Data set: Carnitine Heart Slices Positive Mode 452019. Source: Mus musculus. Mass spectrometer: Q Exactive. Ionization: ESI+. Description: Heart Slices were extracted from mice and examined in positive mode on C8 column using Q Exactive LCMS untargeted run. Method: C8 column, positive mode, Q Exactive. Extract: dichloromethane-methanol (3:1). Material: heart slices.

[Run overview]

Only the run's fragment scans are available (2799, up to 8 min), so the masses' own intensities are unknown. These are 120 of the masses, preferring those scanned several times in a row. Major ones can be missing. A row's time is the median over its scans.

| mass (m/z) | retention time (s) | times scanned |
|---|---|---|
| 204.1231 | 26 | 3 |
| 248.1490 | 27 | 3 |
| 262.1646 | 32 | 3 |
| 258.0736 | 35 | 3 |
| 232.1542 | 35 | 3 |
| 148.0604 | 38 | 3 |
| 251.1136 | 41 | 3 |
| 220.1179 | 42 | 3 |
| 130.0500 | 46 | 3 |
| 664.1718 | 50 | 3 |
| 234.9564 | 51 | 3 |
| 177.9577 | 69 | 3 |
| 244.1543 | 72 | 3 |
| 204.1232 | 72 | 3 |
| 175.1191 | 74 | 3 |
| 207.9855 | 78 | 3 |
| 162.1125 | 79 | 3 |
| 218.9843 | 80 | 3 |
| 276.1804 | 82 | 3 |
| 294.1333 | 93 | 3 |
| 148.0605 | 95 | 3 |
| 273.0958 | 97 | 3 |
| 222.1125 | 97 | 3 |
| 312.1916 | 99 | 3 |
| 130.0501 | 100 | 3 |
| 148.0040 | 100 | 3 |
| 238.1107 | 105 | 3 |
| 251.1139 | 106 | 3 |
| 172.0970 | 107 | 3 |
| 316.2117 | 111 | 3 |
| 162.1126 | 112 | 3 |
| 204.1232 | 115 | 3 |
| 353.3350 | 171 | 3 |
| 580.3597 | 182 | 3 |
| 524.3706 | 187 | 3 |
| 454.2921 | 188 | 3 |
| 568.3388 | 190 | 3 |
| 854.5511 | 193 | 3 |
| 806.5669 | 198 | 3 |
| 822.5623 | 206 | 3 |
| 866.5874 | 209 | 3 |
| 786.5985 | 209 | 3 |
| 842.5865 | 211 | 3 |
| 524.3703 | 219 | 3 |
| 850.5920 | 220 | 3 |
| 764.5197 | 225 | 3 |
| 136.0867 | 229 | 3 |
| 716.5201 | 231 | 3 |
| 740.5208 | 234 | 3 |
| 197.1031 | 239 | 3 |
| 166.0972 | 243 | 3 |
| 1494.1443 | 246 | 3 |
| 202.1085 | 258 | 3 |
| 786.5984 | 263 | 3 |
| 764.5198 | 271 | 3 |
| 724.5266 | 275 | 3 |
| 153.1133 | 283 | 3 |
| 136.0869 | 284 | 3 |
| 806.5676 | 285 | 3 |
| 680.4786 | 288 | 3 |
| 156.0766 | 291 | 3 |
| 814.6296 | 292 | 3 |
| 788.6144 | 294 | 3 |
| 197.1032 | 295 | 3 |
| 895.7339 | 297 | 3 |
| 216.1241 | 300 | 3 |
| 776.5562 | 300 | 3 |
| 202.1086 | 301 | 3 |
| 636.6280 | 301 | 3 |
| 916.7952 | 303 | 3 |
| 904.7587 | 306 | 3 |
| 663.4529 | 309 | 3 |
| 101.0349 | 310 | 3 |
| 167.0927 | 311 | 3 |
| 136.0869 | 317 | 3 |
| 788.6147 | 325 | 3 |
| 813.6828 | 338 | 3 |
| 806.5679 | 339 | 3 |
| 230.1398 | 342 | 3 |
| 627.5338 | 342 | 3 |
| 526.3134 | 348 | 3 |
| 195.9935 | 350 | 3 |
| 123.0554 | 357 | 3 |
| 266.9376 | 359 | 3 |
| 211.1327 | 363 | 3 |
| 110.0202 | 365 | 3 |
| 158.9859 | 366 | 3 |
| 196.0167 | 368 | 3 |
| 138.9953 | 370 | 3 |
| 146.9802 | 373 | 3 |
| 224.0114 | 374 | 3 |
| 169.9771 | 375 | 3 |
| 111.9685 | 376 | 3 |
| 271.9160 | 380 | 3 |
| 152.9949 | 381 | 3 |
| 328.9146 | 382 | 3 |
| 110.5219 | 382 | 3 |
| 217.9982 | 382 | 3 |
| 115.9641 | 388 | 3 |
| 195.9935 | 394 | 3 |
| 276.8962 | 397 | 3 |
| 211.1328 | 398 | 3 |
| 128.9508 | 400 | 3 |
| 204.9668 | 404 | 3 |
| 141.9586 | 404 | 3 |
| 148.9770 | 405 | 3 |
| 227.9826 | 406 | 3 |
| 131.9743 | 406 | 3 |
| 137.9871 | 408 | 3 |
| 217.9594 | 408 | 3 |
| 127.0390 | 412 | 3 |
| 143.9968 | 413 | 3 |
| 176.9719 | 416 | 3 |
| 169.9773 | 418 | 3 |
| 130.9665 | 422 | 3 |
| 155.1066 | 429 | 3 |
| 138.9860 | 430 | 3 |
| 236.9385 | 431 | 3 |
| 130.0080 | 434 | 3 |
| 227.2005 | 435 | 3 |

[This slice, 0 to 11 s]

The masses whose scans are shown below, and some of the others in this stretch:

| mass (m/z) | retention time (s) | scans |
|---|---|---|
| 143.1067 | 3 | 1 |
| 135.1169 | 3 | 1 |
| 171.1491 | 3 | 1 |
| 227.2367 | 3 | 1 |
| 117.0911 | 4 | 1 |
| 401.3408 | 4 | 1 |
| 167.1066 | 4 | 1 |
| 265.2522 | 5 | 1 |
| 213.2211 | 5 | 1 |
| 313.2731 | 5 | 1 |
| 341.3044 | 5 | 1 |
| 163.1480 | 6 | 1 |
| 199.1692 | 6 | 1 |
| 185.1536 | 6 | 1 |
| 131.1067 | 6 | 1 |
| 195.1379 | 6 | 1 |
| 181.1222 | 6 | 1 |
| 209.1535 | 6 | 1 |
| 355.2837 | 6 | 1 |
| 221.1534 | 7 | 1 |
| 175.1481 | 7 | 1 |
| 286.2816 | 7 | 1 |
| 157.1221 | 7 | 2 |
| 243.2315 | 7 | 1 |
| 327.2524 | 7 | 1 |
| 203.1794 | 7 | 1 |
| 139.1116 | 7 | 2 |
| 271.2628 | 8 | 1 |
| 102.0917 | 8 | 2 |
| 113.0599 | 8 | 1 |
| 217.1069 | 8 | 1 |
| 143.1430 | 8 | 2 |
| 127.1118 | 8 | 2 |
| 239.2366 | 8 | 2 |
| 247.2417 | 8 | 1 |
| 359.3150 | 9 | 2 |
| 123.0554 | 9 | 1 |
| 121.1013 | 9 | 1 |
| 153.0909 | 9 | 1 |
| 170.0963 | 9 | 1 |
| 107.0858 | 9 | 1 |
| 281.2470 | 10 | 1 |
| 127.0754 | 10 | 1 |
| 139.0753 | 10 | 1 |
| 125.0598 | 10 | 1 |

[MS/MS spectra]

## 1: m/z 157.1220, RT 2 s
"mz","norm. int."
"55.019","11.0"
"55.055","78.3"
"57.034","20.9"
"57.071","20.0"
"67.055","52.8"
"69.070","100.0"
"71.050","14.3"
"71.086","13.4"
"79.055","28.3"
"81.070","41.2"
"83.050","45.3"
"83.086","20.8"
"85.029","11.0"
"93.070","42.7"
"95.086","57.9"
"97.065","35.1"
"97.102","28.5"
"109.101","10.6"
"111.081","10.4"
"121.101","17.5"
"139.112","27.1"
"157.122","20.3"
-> Ion C9H17O2+, likely [M+H]+ of C9H16O2; structure open.
Annotated peaks:
- 157.122: precursor
- 139.112: C9H15O+
- 121.101: C9H13+
- 111.081: C7H11O+
- 109.101: C8H13+
- 97.102: C7H13+
- 97.065: C6H9O+
- 95.086: C7H11+
- 93.070: C7H9+
- 85.029: C4H5O2+
- 83.086: C6H11+
- 83.050: C5H7O+
- 81.070: C6H9+
- 79.055: C6H7+
- 71.086: C5H11+
- 71.050: C4H7O+
- 69.070: C5H9+
- 67.055: C5H7+
- 57.071: C4H9+
- 57.034: C3H5O+
- 55.055: C4H7+
- 55.019: C3H3O+
Chance of each structure for C9H16O2 [M+H]+:
- Hept-trans-2-en-1-yl acetate, CCCCC=CCOC(C)=O: 0.07
- hex-2-en-1-yl propanoate, CCCC=CCOC(=O)CC: 0.06
- Delta-nonalactone, CCCCC1CCCC(=O)O1: 0.04
- Allyl hexanoate, C=CCOC(=O)CCCCC: 0.03
- other: 0.80

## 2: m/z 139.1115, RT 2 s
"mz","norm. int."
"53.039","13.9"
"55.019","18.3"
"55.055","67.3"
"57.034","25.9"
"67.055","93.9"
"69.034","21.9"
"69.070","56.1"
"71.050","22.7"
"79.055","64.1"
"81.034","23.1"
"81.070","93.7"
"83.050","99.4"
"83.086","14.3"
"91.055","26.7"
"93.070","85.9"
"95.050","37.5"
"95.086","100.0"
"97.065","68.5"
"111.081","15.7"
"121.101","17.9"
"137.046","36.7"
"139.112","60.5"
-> Elutes with scan 1, and the two masses fit one molecule, C9H16O2, as [M+H]+ there and [M+H-H2O]+ here. That would make the ion C9H15O+.
Annotated peaks:
- 139.112: precursor
- 121.101: C9H13+
- 111.081: C7H11O+
- 97.065: C6H9O+
- 95.086: C7H11+
- 95.050: C6H7O+
- 93.070: C7H9+
- 91.055: C7H7+
- 83.086: C6H11+
- 83.050: C5H7O+
- 81.070: C6H9+
- 81.034: C5H5O+
- 79.055: C6H7+
- 71.050: C4H7O+
- 69.070: C5H9+
- 69.034: C4H5O+
- 67.055: C5H7+
- 57.034: C3H5O+
- 55.055: C4H7+
- 55.019: C3H3O+
- 53.039: C4H5+

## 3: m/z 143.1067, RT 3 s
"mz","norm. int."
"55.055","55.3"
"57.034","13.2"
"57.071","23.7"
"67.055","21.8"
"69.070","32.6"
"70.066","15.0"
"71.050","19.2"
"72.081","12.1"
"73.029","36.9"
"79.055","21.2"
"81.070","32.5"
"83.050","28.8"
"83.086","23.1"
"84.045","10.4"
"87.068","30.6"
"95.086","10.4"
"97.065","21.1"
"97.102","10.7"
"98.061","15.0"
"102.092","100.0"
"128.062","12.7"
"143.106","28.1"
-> Neutral losses: CH2O2 to 97.102, C2H6O to 97.065, C2H4O2 to 83.086. Low-mass fragments fit 102.092 C5H12NO+, 98.061 C5H8NO+, 97.102 C7H13+, 97.065 C6H9O+, 95.086 C7H11+, 84.045 C4H6NO+, 83.086 C6H11+, 83.050 C5H7O+, 81.070 C6H9+, 73.029 C3H5O2+, 72.081 C4H10N+, 71.050 C4H7O+, 70.066 C4H8N+, 69.070 C5H9+, 67.055 C5H7+, 57.071 C4H9+, 57.034 C3H5O+, 55.055 C4H7+.

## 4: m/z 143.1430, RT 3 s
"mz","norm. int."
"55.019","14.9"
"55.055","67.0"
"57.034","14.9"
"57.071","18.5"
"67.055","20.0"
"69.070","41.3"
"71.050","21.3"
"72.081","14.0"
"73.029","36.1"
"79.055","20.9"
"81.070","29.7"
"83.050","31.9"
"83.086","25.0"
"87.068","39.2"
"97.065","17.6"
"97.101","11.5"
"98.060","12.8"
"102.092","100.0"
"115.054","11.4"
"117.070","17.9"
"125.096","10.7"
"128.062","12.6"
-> Neutral losses: C2H6O to 97.101. Low-mass fragments fit 97.101 C7H13+, 83.086 C6H11+, 72.081 C4H10N+, 71.050 C4H7O+, 69.070 C5H9+, 57.071 C4H9+, 57.034 C3H5O+, 55.055 C4H7+.

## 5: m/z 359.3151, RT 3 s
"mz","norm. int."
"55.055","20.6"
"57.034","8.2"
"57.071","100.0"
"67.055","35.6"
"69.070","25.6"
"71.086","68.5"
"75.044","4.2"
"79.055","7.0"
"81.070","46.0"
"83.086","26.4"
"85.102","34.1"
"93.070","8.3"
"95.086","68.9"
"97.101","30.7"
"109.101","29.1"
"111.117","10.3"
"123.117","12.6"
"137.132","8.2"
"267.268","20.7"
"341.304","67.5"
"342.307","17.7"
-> MG 18:0, C21H42O4, [M+H]+ (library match). Belongs to monoacylglycerol.
Annotated peaks:
- 267.268: C18H35O+
- 137.132: C10H17+
- 123.117: C9H15+
- 111.117: C8H15+
- 109.101: C8H13+
- 97.101: C7H13+
- 95.086: C7H11+
- 85.102: C6H13+
- 83.086: C6H11+
- 81.070: C6H9+
- 75.044: C3H7O2+
- 71.086: C5H11+
- 69.070: C5H9+
- 67.055: C5H7+
- 57.071: C4H9+
- 57.034: C3H5O+
- 55.055: C4H7+

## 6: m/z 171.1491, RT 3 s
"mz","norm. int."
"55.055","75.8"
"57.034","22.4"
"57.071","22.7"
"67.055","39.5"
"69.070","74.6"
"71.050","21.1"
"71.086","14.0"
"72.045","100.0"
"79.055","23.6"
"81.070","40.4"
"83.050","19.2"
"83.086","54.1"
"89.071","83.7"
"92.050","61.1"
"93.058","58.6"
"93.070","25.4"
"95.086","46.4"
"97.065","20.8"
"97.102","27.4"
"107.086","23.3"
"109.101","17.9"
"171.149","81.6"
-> Best ion formula, uncertain: C9H19N2O+.
Annotated peaks:
- 171.149: precursor
- 109.101: C8H13+
- 107.086: C8H11+
- 97.102: C7H13+
- 97.065: C6H9O+
- 95.086: C7H11+
- 93.070: C7H9+
- 93.058: C6H7N+•
- 92.050: C6H6N+
- 89.071: C3H9N2O+
- 83.086: C6H11+
- 83.050: C5H7O+
- 81.070: C6H9+
- 79.055: C6H7+
- 72.045: C3H6NO+
- 71.086: C5H11+
- 71.050: C4H7O+
- 69.070: C5H9+
- 67.055: C5H7+
- 57.071: C4H9+
- 57.034: C3H5O+
- 55.055: C4H7+

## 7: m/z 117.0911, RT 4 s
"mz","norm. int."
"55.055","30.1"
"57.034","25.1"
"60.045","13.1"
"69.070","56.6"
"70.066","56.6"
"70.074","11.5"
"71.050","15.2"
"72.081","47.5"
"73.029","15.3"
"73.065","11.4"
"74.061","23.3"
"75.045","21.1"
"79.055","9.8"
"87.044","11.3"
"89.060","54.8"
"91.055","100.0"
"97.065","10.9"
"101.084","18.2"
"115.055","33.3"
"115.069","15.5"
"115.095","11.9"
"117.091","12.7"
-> Neutral losses: C2H4 to 89.060, C3H6 to 75.045, C2H6O to 71.050. Low-mass fragments fit 89.060 C4H9O2+, 87.044 C4H7O2+, 75.045 C3H7O2+, 74.061 C3H8NO+, 73.065 C4H9O+, 73.029 C3H5O2+, 72.081 C4H10N+, 71.050 C4H7O+, 70.066 C4H8N+, 69.070 C5H9+, 60.045 C2H6NO+, 57.034 C3H5O+, 55.055 C4H7+.

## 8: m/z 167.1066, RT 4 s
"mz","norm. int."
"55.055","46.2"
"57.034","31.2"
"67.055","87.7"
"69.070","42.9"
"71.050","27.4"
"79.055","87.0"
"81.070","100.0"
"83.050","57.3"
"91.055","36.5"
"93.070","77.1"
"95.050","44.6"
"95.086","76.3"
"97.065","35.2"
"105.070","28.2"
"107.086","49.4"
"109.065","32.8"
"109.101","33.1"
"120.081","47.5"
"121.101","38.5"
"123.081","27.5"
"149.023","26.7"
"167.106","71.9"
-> Neutral losses: CH2O2 to 121.101, C2H4O2 to 107.086. Low-mass fragments fit 121.101 C9H13+, 120.081 C8H10N+, 109.101 C8H13+, 109.065 C7H9O+, 107.086 C8H11+, 105.070 C8H9+, 97.065 C6H9O+, 95.086 C7H11+, 95.050 C6H7O+, 93.070 C7H9+, 91.055 C7H7+, 83.050 C5H7O+, 81.070 C6H9+, 79.055 C6H7+, 71.050 C4H7O+, 69.070 C5H9+, 67.055 C5H7+, 57.034 C3H5O+, 55.055 C4H7+.

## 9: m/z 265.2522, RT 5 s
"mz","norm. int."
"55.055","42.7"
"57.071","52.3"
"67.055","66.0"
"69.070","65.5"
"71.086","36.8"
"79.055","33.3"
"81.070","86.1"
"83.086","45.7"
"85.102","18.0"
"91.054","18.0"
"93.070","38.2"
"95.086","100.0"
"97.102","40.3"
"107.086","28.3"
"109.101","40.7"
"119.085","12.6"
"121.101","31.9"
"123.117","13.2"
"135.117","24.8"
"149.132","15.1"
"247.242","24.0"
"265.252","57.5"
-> [M+H-H2O]+ of FA 18:1, C18H34O2; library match, given at the level the spectrum supports.
Annotated peaks:
- 265.252: precursor
- 247.242: C18H31+
- 149.132: C11H17+
- 135.117: C10H15+
- 123.117: C9H15+
- 121.101: C9H13+
- 109.101: C8H13+
- 107.086: C8H11+
- 97.102: C7H13+
- 95.086: C7H11+
- 93.070: C7H9+
- 91.054: C7H7+
- 85.102: C6H13+
- 83.086: C6H11+
- 81.070: C6H9+
- 79.055: C6H7+
- 71.086: C5H11+
- 69.070: C5H9+
- 67.055: C5H7+
- 57.071: C4H9+
- 55.055: C4H7+

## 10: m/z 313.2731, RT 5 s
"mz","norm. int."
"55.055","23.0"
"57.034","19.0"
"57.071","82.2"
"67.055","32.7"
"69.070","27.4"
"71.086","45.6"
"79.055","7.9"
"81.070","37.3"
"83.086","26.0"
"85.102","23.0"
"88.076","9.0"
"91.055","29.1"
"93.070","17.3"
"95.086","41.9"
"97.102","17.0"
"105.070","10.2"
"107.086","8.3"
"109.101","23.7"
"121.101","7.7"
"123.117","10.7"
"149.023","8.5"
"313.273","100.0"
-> Ion formula C19H37O3+; adduct and structure open. Class: Glycerolipids.
Annotated peaks:
- 313.273: precursor
- 123.117: C9H15+
- 121.101: C9H13+
- 109.101: C8H13+
- 107.086: C8H11+
- 105.070: C8H9+
- 97.102: C7H13+
- 95.086: C7H11+
- 93.070: C7H9+
- 91.055: C7H7+
- 85.102: C6H13+
- 83.086: C6H11+
- 81.070: C6H9+
- 79.055: C6H7+
- 71.086: C5H11+
- 69.070: C5H9+
- 67.055: C5H7+
- 57.071: C4H9+
- 57.034: C3H5O+
- 55.055: C4H7+

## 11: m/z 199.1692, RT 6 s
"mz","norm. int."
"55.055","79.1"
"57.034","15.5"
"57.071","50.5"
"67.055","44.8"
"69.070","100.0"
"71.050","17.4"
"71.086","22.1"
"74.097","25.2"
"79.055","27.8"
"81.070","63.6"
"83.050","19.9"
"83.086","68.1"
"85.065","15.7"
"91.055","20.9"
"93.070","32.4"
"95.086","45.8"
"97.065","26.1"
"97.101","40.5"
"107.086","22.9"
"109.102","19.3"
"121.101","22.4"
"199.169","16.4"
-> Ion formula C12H23O2+; adduct and structure open.
Annotated peaks:
- 199.169: precursor
- 121.101: C9H13+
- 109.102: C8H13+
- 107.086: C8H11+
- 97.101: C7H13+
- 97.065: C6H9O+
- 95.086: C7H11+
- 93.070: C7H9+
- 91.055: C7H7+
- 85.065: C5H9O+
- 83.086: C6H11+
- 83.050: C5H7O+
- 81.070: C6H9+
- 79.055: C6H7+
- 71.086: C5H11+
- 71.050: C4H7O+
- 69.070: C5H9+
- 67.055: C5H7+
- 57.071: C4H9+
- 57.034: C3H5O+
- 55.055: C4H7+

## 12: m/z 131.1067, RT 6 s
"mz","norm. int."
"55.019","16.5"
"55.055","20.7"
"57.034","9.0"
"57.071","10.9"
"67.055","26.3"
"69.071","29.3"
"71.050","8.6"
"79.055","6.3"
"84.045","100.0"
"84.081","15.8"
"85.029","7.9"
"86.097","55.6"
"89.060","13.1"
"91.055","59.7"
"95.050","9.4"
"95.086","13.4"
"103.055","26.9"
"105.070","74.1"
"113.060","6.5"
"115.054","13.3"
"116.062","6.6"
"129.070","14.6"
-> Neutral losses: 2 H2O to 95.086, C3H6 to 89.060. Low-mass fragments fit 89.060 C4H9O2+, 86.097 C5H12N+, 84.081 C5H10N+, 71.050 C4H7O+, 69.071 C5H9+, 57.071 C4H9+, 57.034 C3H5O+, 55.055 C4H7+.

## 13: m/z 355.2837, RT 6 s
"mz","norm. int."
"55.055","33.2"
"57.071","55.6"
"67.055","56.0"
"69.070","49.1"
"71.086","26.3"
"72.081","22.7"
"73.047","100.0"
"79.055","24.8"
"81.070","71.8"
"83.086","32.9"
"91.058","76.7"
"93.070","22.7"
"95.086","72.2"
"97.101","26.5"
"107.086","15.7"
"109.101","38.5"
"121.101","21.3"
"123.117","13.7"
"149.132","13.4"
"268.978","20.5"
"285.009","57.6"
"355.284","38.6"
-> Ion formula C21H39O4+; adduct and structure open.
Annotated peaks:
- 355.284: precursor
- 149.132: C11H17+
- 123.117: C9H15+
- 121.101: C9H13+
- 109.101: C8H13+
- 107.086: C8H11+
- 97.101: C7H13+
- 95.086: C7H11+
- 93.070: C7H9+
- 83.086: C6H11+
- 81.070: C6H9+
- 79.055: C6H7+
- 71.086: C5H11+
- 69.070: C5H9+
- 67.055: C5H7+
- 57.071: C4H9+
- 55.055: C4H7+

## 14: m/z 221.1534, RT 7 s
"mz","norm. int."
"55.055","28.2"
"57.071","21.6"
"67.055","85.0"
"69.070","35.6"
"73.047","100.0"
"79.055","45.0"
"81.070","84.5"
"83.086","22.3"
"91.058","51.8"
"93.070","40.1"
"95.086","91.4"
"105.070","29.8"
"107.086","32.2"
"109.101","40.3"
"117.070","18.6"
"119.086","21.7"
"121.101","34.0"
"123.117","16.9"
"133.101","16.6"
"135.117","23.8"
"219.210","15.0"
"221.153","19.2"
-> Ion formula C14H21O2+; adduct and structure open.
Annotated peaks:
- 221.153: precursor
- 135.117: C10H15+
- 133.101: C10H13+
- 123.117: C9H15+
- 121.101: C9H13+
- 119.086: C9H11+
- 117.070: C9H9+
- 109.101: C8H13+
- 107.086: C8H11+
- 105.070: C8H9+
- 95.086: C7H11+
- 93.070: C7H9+
- 83.086: C6H11+
- 81.070: C6H9+
- 79.055: C6H7+
- 69.070: C5H9+
- 67.055: C5H7+
- 57.071: C4H9+
- 55.055: C4H7+

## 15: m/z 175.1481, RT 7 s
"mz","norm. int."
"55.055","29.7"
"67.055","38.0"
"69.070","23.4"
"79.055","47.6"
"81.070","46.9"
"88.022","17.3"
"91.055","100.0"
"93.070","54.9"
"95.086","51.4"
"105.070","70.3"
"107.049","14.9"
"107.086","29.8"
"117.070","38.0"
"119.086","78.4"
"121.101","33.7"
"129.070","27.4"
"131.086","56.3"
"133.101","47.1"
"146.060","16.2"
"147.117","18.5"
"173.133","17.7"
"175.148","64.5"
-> Ion formula C13H19+; adduct and structure open.
Annotated peaks:
- 175.148: precursor
- 147.117: C11H15+
- 133.101: C10H13+
- 131.086: C10H11+
- 121.101: C9H13+
- 119.086: C9H11+
- 117.070: C9H9+
- 107.086: C8H11+
- 105.070: C8H9+
- 95.086: C7H11+
- 93.070: C7H9+
- 91.055: C7H7+
- 81.070: C6H9+
- 79.055: C6H7+
- 69.070: C5H9+
- 67.055: C5H7+
- 55.055: C4H7+

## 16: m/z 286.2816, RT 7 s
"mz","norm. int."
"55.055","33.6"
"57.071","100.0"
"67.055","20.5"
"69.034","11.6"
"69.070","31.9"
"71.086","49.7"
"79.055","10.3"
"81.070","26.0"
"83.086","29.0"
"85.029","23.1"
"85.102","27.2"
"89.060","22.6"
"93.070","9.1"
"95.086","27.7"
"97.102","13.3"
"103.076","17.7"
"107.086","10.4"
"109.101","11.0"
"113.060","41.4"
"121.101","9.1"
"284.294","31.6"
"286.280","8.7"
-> Low-mass fragments fit 85.102 C6H13+, 85.029 C4H5O2+, 83.086 C6H11+, 81.070 C6H9+, 79.055 C6H7+, 71.086 C5H11+, 69.070 C5H9+, 69.034 C4H5O+, 67.055 C5H7+, 57.071 C4H9+, 55.055 C4H7+.

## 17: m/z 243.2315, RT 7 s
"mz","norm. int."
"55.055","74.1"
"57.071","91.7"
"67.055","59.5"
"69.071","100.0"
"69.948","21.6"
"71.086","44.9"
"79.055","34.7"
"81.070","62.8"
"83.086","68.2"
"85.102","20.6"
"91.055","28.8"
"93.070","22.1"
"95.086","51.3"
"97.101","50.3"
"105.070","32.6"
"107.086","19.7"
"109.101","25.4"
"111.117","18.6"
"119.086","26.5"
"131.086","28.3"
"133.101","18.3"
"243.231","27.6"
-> Tentatively Pentadecanoic acid, CCCCCCCCCCCCCCC(=O)O or a related isomer (C15H30O2, [M+H]+). Class: Fatty Acyls.
Annotated peaks:
- 243.231: precursor
- 111.117: C8H15+
- 109.101: C8H13+
- 107.086: C8H11+
- 97.101: C7H13+
- 95.086: C7H11+
- 93.070: C7H9+
- 85.102: C6H13+
- 83.086: C6H11+
- 81.070: C6H9+
- 79.055: C6H7+
- 71.086: C5H11+
- 69.071: C5H9+
- 67.055: C5H7+
- 57.071: C4H9+
- 55.055: C4H7+
Chance of each structure for C15H30O2 [M+H]+:
- Pentadecanoic acid, CCCCCCCCCCCCCCC(=O)O: 0.17
- other: 0.83

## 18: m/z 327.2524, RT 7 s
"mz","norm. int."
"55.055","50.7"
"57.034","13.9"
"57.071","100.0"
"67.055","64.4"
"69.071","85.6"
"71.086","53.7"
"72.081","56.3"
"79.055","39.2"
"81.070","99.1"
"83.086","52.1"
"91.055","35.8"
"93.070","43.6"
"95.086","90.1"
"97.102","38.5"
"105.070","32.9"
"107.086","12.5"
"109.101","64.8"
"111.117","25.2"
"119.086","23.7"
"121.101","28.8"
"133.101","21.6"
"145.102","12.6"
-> Ion C19H35O4+, likely [M+H]+ of C19H34O4; structure open.
Annotated peaks:
- 145.102: C11H13+
- 133.101: C10H13+
- 121.101: C9H13+
- 119.086: C9H11+
- 111.117: C8H15+
- 109.101: C8H13+
- 107.086: C8H11+
- 105.070: C8H9+
- 97.102: C7H13+
- 95.086: C7H11+
- 93.070: C7H9+
- 91.055: C7H7+
- 83.086: C6H11+
- 81.070: C6H9+
- 79.055: C6H7+
- 71.086: C5H11+
- 69.071: C5H9+
- 67.055: C5H7+
- 57.071: C4H9+
- 57.034: C3H5O+
- 55.055: C4H7+

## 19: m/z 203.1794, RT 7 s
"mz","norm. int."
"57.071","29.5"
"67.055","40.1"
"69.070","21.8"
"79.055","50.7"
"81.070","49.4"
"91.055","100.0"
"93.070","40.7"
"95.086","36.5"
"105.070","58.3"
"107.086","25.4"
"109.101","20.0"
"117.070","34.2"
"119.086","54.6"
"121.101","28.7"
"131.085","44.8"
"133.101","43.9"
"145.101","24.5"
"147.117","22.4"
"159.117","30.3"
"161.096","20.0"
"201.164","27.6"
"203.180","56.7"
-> Ion formula C15H23+; adduct and structure open.
Annotated peaks:
- 203.180: precursor
- 159.117: C12H15+
- 147.117: C11H15+
- 145.101: C11H13+
- 133.101: C10H13+
- 131.085: C10H11+
- 121.101: C9H13+
- 119.086: C9H11+
- 117.070: C9H9+
- 109.101: C8H13+
- 107.086: C8H11+
- 105.070: C8H9+
- 95.086: C7H11+
- 93.070: C7H9+
- 91.055: C7H7+
- 81.070: C6H9+
- 79.055: C6H7+
- 69.070: C5H9+
- 67.055: C5H7+
- 57.071: C4H9+

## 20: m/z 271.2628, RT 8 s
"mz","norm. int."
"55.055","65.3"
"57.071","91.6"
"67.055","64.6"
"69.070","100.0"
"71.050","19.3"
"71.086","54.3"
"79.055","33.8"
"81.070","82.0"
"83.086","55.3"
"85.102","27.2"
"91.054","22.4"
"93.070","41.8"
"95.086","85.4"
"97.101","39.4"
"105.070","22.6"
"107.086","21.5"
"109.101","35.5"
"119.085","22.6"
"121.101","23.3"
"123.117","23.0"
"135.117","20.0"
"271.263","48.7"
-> Ion C17H35O2+, likely [M+H]+ of C17H34O2; structure open.
Annotated peaks:
- 271.263: precursor
- 135.117: C10H15+
- 123.117: C9H15+
- 121.101: C9H13+
- 109.101: C8H13+
- 107.086: C8H11+
- 97.101: C7H13+
- 95.086: C7H11+
- 93.070: C7H9+
- 85.102: C6H13+
- 83.086: C6H11+
- 81.070: C6H9+
- 79.055: C6H7+
- 71.086: C5H11+
- 71.050: C4H7O+
- 69.070: C5H9+
- 67.055: C5H7+
- 57.071: C4H9+
- 55.055: C4H7+

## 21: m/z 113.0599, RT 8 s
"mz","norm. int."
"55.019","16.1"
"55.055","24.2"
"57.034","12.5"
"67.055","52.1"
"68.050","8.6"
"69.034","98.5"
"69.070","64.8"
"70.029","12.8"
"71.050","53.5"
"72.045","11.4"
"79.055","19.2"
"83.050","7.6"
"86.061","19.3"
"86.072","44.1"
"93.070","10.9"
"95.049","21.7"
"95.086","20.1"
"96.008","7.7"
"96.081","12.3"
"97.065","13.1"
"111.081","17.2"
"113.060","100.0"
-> Best ion formula, uncertain: C6H9O2+.
Annotated peaks:
- 113.060: precursor
- 95.049: C6H7O+
- 83.050: C5H7O+
- 71.050: C4H7O+
- 69.070: C5H9+
- 69.034: C4H5O+
- 67.055: C5H7+
- 57.034: C3H5O+
- 55.055: C4H7+
- 55.019: C3H3O+

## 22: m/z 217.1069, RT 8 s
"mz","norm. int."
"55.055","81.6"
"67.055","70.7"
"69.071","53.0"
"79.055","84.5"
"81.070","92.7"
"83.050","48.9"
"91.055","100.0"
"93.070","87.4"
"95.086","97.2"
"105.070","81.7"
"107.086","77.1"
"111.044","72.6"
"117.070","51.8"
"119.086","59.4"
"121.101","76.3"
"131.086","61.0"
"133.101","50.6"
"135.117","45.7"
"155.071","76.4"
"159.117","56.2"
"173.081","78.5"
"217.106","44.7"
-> Tentatively Lactone G (AA-DEG), O=C1CCCCC(=O)OCCOCCO1 or a related isomer (C10H16O5, [M+H]+). A better scan would help confirm this.
Annotated peaks:
- 217.106: precursor
- 173.081: C8H13O4+
- 155.071: C8H11O3+
- 121.101: C9H13+
- 119.086: C9H11+
- 117.070: C9H9+
- 111.044: C6H7O2+
- 107.086: C8H11+
- 105.070: C8H9+
- 95.086: C7H11+
- 93.070: C7H9+
- 91.055: C7H7+
- 83.050: C5H7O+
- 81.070: C6H9+
- 79.055: C6H7+
- 69.071: C5H9+
- 67.055: C5H7+
- 55.055: C4H7+
Chance of each structure:
- Lactone G (AA-DEG), O=C1CCCCC(=O)OCCOCCO1 as [M+H]+: 0.25
- bis(2-hydroxyethyl) hexanedioate, O=C(CCCCC(=O)OCCO)OCCO as [M+H-H2O]+: 0.11
- other: 0.64

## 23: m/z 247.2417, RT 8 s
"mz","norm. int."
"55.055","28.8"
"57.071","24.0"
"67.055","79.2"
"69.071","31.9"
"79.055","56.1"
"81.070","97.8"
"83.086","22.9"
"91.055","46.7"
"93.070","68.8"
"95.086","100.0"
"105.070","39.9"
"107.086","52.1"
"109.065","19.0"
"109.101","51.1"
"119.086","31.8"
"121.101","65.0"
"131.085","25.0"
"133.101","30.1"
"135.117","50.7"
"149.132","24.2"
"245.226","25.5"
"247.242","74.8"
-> Comes out with scan 9, and together they fit one molecule, C18H34O2, as [M+H-H2O]+ there and [M+H-2H2O]+ here. That would make the ion C18H31+.
Annotated peaks:
- 247.242: precursor
- 149.132: C11H17+
- 135.117: C10H15+
- 133.101: C10H13+
- 121.101: C9H13+
- 119.086: C9H11+
- 109.101: C8H13+
- 107.086: C8H11+
- 105.070: C8H9+
- 95.086: C7H11+
- 93.070: C7H9+
- 91.055: C7H7+
- 83.086: C6H11+
- 81.070: C6H9+
- 79.055: C6H7+
- 69.071: C5H9+
- 67.055: C5H7+
- 57.071: C4H9+
- 55.055: C4H7+

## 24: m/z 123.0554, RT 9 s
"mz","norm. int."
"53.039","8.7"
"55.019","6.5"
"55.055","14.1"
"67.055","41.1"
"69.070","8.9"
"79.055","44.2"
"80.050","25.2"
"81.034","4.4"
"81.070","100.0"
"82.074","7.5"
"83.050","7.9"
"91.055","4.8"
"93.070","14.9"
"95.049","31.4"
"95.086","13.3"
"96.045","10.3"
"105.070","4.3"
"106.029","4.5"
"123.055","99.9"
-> Ion formula C6H7N2O+; adduct and structure open.

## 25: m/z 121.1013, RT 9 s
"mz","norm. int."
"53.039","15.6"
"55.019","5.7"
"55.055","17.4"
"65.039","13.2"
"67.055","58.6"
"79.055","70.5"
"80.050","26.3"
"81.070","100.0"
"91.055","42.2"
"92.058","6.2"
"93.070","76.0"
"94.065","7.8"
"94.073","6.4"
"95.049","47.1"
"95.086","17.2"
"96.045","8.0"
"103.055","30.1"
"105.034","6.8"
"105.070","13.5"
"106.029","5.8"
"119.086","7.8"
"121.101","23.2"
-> Comes out with scan 1, and the two masses fit one molecule, C9H16O2, as [M+H]+ there and [M+H-2H2O]+ here. So this ion is probably C9H13+.
Annotated peaks:
- 121.101: precursor
- 105.070: C8H9+
- 95.086: C7H11+
- 93.070: C7H9+
- 91.055: C7H7+
- 81.070: C6H9+
- 79.055: C6H7+
- 67.055: C5H7+
- 65.039: C5H5+
- 55.055: C4H7+
- 53.039: C4H5+

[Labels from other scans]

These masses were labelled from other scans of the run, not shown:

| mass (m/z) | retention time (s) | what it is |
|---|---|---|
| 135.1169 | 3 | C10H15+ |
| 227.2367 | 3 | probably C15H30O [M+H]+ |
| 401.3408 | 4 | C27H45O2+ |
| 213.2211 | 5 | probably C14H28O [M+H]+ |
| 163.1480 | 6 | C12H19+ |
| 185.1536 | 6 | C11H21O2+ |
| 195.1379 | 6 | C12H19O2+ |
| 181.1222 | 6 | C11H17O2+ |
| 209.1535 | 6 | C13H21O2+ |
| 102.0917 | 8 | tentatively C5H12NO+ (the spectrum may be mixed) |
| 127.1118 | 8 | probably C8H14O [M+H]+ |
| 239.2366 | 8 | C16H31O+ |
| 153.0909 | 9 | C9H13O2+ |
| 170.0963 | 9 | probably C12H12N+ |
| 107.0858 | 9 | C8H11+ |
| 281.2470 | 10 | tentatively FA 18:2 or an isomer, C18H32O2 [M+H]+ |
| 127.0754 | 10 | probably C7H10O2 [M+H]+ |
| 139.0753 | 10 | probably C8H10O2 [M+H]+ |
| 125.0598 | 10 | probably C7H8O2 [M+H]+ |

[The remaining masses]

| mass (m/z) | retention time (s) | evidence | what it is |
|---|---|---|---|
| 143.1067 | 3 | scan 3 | no label |
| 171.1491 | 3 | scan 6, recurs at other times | tentatively C9H19N2O+ (perhaps background, or a peak's tail) |
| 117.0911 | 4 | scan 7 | no label |
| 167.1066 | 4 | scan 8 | no label |
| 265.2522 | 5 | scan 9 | putatively FA 18:1, C18H34O2 [M+H-H2O]+ |
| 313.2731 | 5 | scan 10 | C19H37O3+ |
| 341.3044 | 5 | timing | probably [M+H-H2O]+ of the molecule that gives 359.3150 (putatively MG 18:0) |
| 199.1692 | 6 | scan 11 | C12H23O2+ |
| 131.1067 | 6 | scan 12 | no label |
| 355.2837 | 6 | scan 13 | C21H39O4+ |
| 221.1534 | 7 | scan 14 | C14H21O2+ |
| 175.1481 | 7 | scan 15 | C13H19+ |
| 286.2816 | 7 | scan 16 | no label |
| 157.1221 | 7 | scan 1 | probably C9H16O2 [M+H]+ |
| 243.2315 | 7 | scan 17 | tentatively Pentadecanoic acid or an isomer, C15H30O2 [M+H]+ |
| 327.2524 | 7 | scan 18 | probably C19H34O4 [M+H]+ |
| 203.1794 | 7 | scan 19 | C15H23+ |
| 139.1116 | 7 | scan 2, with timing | probably [M+H-H2O]+ of the molecule that gives 157.1221 (C9H16O2) |
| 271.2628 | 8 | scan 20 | probably C17H34O2 [M+H]+ |
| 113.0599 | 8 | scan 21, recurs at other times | tentatively C6H9O2+ (perhaps background, or a peak's tail) |
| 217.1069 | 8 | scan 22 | tentatively Lactone G (AA-DEG) or an isomer, C10H16O5 [M+H]+, usually a lab contaminant |
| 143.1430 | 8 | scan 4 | no label |
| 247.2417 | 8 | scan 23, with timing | probably [M+H-2H2O]+ of the molecule that gives 265.2522 (putatively FA 18:1) |
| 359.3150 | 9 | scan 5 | putatively MG 18:0, C21H42O4 [M+H]+ |
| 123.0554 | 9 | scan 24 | probably C6H7N2O+ |
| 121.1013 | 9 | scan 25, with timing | probably [M+H-2H2O]+ of the molecule that gives 157.1221 (C9H16O2) |

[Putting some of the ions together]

- At 5 s, 2 masses probably come from one molecule, putatively FA 18:1 (C18H34O2): 265.2522 [M+H-H2O]+ and 247.2417 [M+H-2H2O]+.
- At 7 s, 3 masses probably come from one molecule, C9H16O2: 157.1221 [M+H]+, 139.1116 [M+H-H2O]+ and 121.1013 [M+H-2H2O]+.
- At 9 s, 2 masses probably come from one molecule, putatively MG 18:0 (C21H42O4): 359.3150 [M+H]+ and 341.3044 [M+H-H2O]+.